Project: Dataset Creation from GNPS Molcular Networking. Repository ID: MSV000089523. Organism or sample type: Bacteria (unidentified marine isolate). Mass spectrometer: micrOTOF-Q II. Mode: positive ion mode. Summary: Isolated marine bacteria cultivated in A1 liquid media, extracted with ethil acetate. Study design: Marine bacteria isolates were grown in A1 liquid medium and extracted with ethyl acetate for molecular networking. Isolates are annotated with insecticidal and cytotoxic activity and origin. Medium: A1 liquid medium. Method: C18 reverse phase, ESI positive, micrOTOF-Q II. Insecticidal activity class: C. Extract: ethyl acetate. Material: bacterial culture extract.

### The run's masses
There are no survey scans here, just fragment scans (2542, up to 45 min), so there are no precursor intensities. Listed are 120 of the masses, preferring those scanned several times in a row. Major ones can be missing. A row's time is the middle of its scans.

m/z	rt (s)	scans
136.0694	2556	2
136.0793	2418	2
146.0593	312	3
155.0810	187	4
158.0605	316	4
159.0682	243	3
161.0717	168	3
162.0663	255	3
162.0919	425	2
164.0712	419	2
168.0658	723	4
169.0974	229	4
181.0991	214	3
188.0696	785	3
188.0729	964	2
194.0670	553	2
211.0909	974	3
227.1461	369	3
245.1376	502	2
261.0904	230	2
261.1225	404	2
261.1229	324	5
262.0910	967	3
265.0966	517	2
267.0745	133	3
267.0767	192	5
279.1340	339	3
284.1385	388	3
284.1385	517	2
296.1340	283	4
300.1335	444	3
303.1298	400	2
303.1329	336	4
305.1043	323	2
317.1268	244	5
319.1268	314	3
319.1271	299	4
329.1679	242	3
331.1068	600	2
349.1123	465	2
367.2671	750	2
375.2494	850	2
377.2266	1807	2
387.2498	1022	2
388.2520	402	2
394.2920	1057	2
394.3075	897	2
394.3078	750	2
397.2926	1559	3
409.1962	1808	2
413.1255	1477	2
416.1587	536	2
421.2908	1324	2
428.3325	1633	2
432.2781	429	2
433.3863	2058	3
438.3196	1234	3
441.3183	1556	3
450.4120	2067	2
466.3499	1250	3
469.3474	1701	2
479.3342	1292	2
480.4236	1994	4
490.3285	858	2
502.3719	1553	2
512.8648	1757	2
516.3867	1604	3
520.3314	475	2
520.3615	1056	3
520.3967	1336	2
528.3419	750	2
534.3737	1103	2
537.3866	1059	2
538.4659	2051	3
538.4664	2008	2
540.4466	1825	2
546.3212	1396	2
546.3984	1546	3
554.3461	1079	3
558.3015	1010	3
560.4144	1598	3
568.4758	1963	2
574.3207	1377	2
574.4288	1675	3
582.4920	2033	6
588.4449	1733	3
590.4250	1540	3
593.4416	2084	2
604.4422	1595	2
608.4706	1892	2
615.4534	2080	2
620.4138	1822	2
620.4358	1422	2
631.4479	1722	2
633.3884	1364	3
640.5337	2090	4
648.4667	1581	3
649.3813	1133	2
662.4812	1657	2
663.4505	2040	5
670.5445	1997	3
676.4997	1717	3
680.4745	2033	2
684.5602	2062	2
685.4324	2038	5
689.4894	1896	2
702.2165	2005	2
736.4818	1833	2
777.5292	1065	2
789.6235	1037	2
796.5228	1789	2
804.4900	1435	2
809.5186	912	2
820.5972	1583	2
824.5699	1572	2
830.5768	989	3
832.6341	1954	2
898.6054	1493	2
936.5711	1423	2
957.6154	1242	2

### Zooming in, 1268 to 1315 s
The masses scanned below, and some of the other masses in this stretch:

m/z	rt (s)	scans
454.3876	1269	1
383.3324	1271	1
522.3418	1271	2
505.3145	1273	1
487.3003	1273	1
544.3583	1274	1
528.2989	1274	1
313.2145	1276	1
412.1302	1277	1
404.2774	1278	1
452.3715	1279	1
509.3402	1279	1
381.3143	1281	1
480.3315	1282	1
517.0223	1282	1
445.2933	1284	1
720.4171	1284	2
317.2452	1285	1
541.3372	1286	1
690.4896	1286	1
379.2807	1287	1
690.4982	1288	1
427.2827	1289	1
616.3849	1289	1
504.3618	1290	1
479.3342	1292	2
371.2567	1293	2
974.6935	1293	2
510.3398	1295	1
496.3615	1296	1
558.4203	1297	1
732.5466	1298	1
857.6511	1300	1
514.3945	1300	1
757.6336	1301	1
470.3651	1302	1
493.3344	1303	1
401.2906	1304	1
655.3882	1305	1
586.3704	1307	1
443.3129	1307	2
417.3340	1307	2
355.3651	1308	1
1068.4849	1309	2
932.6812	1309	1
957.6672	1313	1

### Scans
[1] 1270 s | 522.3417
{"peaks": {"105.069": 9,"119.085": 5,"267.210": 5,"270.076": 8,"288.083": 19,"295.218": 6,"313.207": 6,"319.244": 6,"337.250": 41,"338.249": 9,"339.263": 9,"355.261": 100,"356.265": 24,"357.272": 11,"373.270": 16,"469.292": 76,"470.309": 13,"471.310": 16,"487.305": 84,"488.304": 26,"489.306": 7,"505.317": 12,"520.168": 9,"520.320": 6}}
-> Losses from the precursor: H2O + NH3 to 487.305. Ranked ion formulas (unconfirmed): C27H49NNaO7+, score 0.08. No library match.

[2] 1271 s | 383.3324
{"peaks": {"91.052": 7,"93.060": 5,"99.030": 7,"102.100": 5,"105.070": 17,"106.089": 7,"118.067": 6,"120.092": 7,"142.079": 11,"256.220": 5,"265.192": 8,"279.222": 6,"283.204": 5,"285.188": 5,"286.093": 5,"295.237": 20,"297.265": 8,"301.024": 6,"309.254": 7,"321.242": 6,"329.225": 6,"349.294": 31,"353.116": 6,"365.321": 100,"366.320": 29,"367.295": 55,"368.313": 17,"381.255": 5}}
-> Tentative composition C27H43O+.
Peak formulas, by exact mass: 367.295 C26H39O+ loss of CH4; 365.321 C27H41+ loss of H2O; 309.254 C23H33+ loss of C4H10O; 283.204 C20H27O+ loss of C7H16; 105.070 C8H9+
Chance of each structure for C27H42O [M+H]+: 32% 7-dehydrodesmosterol, CC(C)=CCCC(C)C1CCC2C3=CC=C4CC(O)CCC4(C)C3CCC21C; 4% CC(C)CCCC(C)C1CCC2C3=CC=C4CC(O)CCC4(C)C3=CCC21C; 64% something else

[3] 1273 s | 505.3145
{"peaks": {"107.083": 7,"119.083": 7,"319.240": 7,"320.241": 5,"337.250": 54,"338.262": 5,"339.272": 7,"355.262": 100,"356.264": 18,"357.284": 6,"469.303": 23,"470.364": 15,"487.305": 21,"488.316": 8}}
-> Tentative composition C29H45O7+.
Peak formulas, by exact mass: 487.305 C29H43O6+ loss of H2O; 355.262 C24H35O2+ loss of C5H10O5; 337.250 C24H33O+ loss of C5H12O6; 119.083 C9H11+; 107.083 C8H11+

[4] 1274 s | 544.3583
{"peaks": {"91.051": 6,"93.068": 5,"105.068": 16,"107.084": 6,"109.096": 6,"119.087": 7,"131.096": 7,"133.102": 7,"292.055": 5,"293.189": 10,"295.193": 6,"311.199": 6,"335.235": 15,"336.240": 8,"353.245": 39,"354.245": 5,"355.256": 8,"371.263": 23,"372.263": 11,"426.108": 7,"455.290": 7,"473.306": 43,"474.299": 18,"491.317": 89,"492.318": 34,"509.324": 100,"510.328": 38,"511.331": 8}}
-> Tentative composition C32H50NO6+. A better scan would help confirm this.
Peak formulas, by exact mass: 509.324 C32H45O5+ loss of H2O + NH3; 491.317 C32H43O4+ loss of 2 H2O + NH3; 474.299 C31H40NO3+; 473.306 C32H41O3+; 455.290 C32H39O2+; 353.245 C24H33O2+ loss of C8H17NO4; 336.240 C16H34NO6+; 335.235 C24H31O+; 311.199 C21H27O2+; 293.189 C21H25O+; 133.102 C10H13+; 119.087 C9H11+; 107.084 C8H11+; 105.068 C8H9+; 93.068 C7H9+

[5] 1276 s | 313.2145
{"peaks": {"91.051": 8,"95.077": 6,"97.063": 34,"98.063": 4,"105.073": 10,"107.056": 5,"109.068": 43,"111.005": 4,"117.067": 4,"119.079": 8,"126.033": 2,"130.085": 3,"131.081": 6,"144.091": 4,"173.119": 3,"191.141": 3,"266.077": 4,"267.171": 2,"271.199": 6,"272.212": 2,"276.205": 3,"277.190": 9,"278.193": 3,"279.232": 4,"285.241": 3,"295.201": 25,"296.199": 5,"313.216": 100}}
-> Likely formula C21H28O2 ([M+H]+, ion C21H29O2+).

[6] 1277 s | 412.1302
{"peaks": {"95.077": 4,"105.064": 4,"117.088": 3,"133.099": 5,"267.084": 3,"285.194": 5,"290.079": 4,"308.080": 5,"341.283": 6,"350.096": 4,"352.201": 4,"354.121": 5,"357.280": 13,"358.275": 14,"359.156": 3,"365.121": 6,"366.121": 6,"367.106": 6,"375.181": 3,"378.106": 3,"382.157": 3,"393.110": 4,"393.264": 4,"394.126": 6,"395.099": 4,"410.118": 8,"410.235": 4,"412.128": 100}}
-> Losses from the precursor: NH3 to 395.099, CH3NO to 367.106, CH2O2 to 366.121. Small ions: 105.064 C3H9N2O2+. No formula scored well. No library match.

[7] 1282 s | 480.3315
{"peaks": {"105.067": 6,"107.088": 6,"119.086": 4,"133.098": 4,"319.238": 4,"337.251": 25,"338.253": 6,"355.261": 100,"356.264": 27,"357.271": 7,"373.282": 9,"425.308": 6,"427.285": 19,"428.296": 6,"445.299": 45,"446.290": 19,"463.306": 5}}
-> Tentative composition C27H46NO6+.
Peak formulas, by exact mass: 463.306 C27H43O6+ loss of NH3; 446.290 C26H40NO5+; 428.296 C23H42NO6+ loss of C4H4; 427.285 C27H39O4+ loss of 2 H2O + NH3; 355.261 C24H35O2+; 337.251 C24H33O+; 319.238 C24H31+; 119.086 C9H11+

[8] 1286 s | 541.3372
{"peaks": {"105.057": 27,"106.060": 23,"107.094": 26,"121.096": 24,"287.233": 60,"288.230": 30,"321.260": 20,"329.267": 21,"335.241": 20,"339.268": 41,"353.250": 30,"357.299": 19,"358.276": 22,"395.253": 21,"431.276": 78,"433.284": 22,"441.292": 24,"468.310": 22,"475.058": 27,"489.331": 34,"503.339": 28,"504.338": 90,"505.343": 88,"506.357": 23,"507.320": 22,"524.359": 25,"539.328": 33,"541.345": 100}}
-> No formula scored well. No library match.

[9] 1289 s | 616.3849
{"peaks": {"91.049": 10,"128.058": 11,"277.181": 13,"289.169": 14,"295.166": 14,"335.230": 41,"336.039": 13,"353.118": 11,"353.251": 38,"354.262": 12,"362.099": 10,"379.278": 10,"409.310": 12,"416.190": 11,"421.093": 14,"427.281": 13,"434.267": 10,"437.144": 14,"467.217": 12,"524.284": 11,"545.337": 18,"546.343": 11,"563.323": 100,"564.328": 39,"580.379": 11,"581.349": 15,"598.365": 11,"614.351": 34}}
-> Losses from the precursor: H2O + NH3 to 581.349. Ranked ion formulas (unconfirmed): C35H54NO8+, score 0.12. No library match.

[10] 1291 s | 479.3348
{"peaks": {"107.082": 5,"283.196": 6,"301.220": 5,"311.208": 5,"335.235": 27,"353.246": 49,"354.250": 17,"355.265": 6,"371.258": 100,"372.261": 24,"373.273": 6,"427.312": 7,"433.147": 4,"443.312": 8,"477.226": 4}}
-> Likely formula C28H46O6 ([M+H]+, ion C28H47O6+). Some main peaks are unassigned, so the spectrum may be mixed.

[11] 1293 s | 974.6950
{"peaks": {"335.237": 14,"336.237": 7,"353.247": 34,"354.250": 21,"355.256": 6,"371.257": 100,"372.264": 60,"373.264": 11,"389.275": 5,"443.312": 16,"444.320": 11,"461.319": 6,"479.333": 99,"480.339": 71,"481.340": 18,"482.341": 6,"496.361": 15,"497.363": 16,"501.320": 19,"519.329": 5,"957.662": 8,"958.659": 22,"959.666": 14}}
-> Elutes with scan 10, and together they fit one molecule, C28H46O6, as [M+H]+ there and [2M+NH4]+ here. So this ion is probably C56H96NO12+.
Peak formulas, by exact mass: 958.659 C55H92NO12+ loss of CH4; 957.662 C56H93O12+ loss of NH3; 496.361 C28H50NO6+; 443.312 C28H43O4+; 371.257 C24H35O3+; 354.250 C16H36NO7+; 353.247 C24H33O2+; 336.237 C16H34NO6+; 335.237 C24H31O+

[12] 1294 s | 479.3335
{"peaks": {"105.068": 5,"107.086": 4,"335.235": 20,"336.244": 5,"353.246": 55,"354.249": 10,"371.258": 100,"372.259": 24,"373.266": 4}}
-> The ion is C28H47O6+. A better scan would help confirm this. Some main peaks are unassigned, so the spectrum may be mixed.

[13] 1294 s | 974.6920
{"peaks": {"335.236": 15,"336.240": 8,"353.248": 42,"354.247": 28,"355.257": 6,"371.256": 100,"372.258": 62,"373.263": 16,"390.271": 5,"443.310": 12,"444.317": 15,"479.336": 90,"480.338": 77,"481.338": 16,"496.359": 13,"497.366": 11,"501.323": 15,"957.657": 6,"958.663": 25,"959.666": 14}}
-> Elutes with scan 10, and the two masses fit one molecule, C28H46O6, as [M+H]+ there and [2M+NH4]+ here. The ion is then C56H96NO12+.
Peak formulas, by exact mass: 958.663 C55H92NO12+ loss of CH4; 957.657 C56H93O12+ loss of NH3; 497.366 C25H53O9+; 481.338 C24H49O9+; 479.336 C28H47O6+; 443.310 C28H43O4+; 371.256 C24H35O3+; 355.257 C24H35O2+; 354.247 C16H36NO7+; 336.240 C16H34NO6+; 335.236 C24H31O+

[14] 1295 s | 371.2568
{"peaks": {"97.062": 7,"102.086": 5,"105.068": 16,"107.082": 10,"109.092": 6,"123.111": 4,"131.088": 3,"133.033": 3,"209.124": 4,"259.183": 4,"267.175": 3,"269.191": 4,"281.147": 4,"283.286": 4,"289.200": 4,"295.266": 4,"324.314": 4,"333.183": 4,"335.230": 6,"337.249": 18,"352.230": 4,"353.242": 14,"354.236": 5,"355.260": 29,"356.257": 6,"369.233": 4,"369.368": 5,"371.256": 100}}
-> Tentative composition C24H35O3+. The call may need more than this one scan.

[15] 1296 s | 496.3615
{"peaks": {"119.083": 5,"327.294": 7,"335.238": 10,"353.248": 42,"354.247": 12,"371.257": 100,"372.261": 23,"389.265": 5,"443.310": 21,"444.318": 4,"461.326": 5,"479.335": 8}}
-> Comes out with scan 10, and the two masses fit one molecule, C28H46O6, as [M+H]+ there and [M+NH4]+ here. The ion is then C28H50NO6+.

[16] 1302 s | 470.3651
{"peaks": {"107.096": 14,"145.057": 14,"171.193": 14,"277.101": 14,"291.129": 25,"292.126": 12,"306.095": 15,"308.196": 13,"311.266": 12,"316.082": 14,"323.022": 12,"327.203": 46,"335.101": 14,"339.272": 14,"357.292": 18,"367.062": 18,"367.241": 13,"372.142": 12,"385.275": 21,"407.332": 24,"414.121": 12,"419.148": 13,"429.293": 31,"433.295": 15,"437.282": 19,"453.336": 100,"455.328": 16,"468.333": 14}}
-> Losses from the precursor: NH3 to 453.336. No formula scored well. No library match.

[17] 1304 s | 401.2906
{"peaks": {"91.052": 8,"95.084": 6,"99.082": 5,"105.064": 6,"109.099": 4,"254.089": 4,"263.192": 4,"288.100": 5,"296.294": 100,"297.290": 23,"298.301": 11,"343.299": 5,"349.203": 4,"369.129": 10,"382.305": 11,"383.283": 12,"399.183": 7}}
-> Ranked ion formulas (unconfirmed): C23H37N4O2+, score 0.16. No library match.

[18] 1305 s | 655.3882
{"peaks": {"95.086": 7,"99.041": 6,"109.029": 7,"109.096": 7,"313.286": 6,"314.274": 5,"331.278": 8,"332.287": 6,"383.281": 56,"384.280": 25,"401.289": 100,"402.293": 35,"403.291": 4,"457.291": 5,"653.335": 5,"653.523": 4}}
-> Tentative composition C31H59O14+.
Peak formulas, by exact mass: 401.289 C22H41O6+; 383.281 C22H39O5+; 313.286 C23H37+; 109.029 C6H5O2+; 95.086 C7H11+

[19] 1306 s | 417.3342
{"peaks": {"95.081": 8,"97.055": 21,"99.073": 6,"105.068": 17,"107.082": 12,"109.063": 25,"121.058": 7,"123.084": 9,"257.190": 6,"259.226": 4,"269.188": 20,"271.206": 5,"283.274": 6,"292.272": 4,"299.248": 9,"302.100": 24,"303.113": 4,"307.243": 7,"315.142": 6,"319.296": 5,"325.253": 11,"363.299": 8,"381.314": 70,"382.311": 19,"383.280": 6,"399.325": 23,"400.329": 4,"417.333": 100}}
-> Tentative composition C27H45O3+.
Peak formulas, by exact mass: 417.333 C27H45O3+ (precursor); 399.325 C27H43O2+ loss of H2O; 381.314 C27H41O+ loss of 2 H2O; 363.299 C27H39+ loss of 3 H2O; 319.296 C22H39O+ loss of C5H6O2; 271.206 C19H27O+ loss of C8H18O2; 259.226 C15H31O3+ loss of C12H14; 257.190 C18H25O+ loss of C9H20O2; 109.063 C7H9O+; 105.068 C8H9+
Chance of each structure for C27H44O3 [M+H]+: 32% Secalciferol, C=C1CCC(O)CC1=CC=C1CCCC2(C)C1CCC2C(C)CCC(O)C(C)(C)O; 16% Tacalcitol, C=C1C(=CC=C2CCCC3(C)C2CCC3C(C)CCC(O)C(C)C)CC(O)CC1O; 3% CC(C)CC=CC(C)C1CCC2C3=CC(O)C4(O)CC(O)CCC4(C)C3CCC21C; 49% something else

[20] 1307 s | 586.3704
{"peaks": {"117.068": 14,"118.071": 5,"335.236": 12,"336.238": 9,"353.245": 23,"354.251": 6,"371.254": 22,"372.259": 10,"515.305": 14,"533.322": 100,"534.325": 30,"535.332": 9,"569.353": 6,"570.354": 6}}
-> Ranked ion formulas (unconfirmed): C32H53NNaO7+, score 0.08. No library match.

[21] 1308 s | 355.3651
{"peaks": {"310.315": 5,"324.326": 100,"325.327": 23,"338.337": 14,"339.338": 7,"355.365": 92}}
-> Losses from the precursor: NH3 to 338.337. Ranked ion formulas (unconfirmed): C22H47N2O+, score 0.41. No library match.

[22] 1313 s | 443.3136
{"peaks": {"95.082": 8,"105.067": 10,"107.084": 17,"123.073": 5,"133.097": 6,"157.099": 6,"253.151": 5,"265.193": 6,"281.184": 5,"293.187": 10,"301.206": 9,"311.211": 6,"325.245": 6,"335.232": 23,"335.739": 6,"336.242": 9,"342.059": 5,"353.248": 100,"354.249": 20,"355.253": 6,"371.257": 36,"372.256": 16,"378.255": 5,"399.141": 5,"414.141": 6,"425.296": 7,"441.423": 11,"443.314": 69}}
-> Tentative composition C26H44NaO4+.

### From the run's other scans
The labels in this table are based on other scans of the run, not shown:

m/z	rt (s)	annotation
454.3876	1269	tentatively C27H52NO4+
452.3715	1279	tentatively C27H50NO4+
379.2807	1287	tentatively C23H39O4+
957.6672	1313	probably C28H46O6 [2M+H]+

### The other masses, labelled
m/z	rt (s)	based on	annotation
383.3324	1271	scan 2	tentatively C27H43O+
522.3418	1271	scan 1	unassigned
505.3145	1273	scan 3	tentatively C29H45O7+
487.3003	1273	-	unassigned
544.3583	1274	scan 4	tentatively C32H50NO6+
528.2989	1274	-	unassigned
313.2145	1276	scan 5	probably C21H28O2 [M+H]+
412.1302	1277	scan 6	unassigned
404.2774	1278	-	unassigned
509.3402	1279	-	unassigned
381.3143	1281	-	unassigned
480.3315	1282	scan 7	tentatively C27H46NO6+
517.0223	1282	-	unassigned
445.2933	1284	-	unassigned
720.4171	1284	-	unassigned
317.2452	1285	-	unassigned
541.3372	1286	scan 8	unassigned
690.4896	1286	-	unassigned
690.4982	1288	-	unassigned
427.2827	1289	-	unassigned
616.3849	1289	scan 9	unassigned
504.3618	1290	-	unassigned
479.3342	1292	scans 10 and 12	probably C28H46O6 [M+H]+ (the spectrum may be mixed)
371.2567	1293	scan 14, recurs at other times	tentatively C24H35O3+ (perhaps background, or a peak's tail)
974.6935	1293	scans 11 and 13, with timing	probably [2M+NH4]+ of the molecule that gives 479.3342 (C28H46O6)
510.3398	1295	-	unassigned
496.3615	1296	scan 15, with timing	probably [M+NH4]+ of the molecule that gives 479.3342 (C28H46O6)
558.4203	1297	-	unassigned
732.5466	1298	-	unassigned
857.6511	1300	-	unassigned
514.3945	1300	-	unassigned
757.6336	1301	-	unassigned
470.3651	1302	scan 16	unassigned
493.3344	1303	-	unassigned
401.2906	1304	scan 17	unassigned
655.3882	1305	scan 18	tentatively C31H59O14+
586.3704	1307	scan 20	unassigned
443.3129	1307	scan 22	tentatively C26H44NaO4+
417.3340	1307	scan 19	tentatively C27H45O3+
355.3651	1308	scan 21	unassigned
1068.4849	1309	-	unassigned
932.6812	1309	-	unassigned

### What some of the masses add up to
- At 1292 s, 3 masses probably come from one molecule, C28H46O6: 479.3342 [M+H]+, 496.3615 [M+NH4]+ and 974.6935 [2M+NH4]+.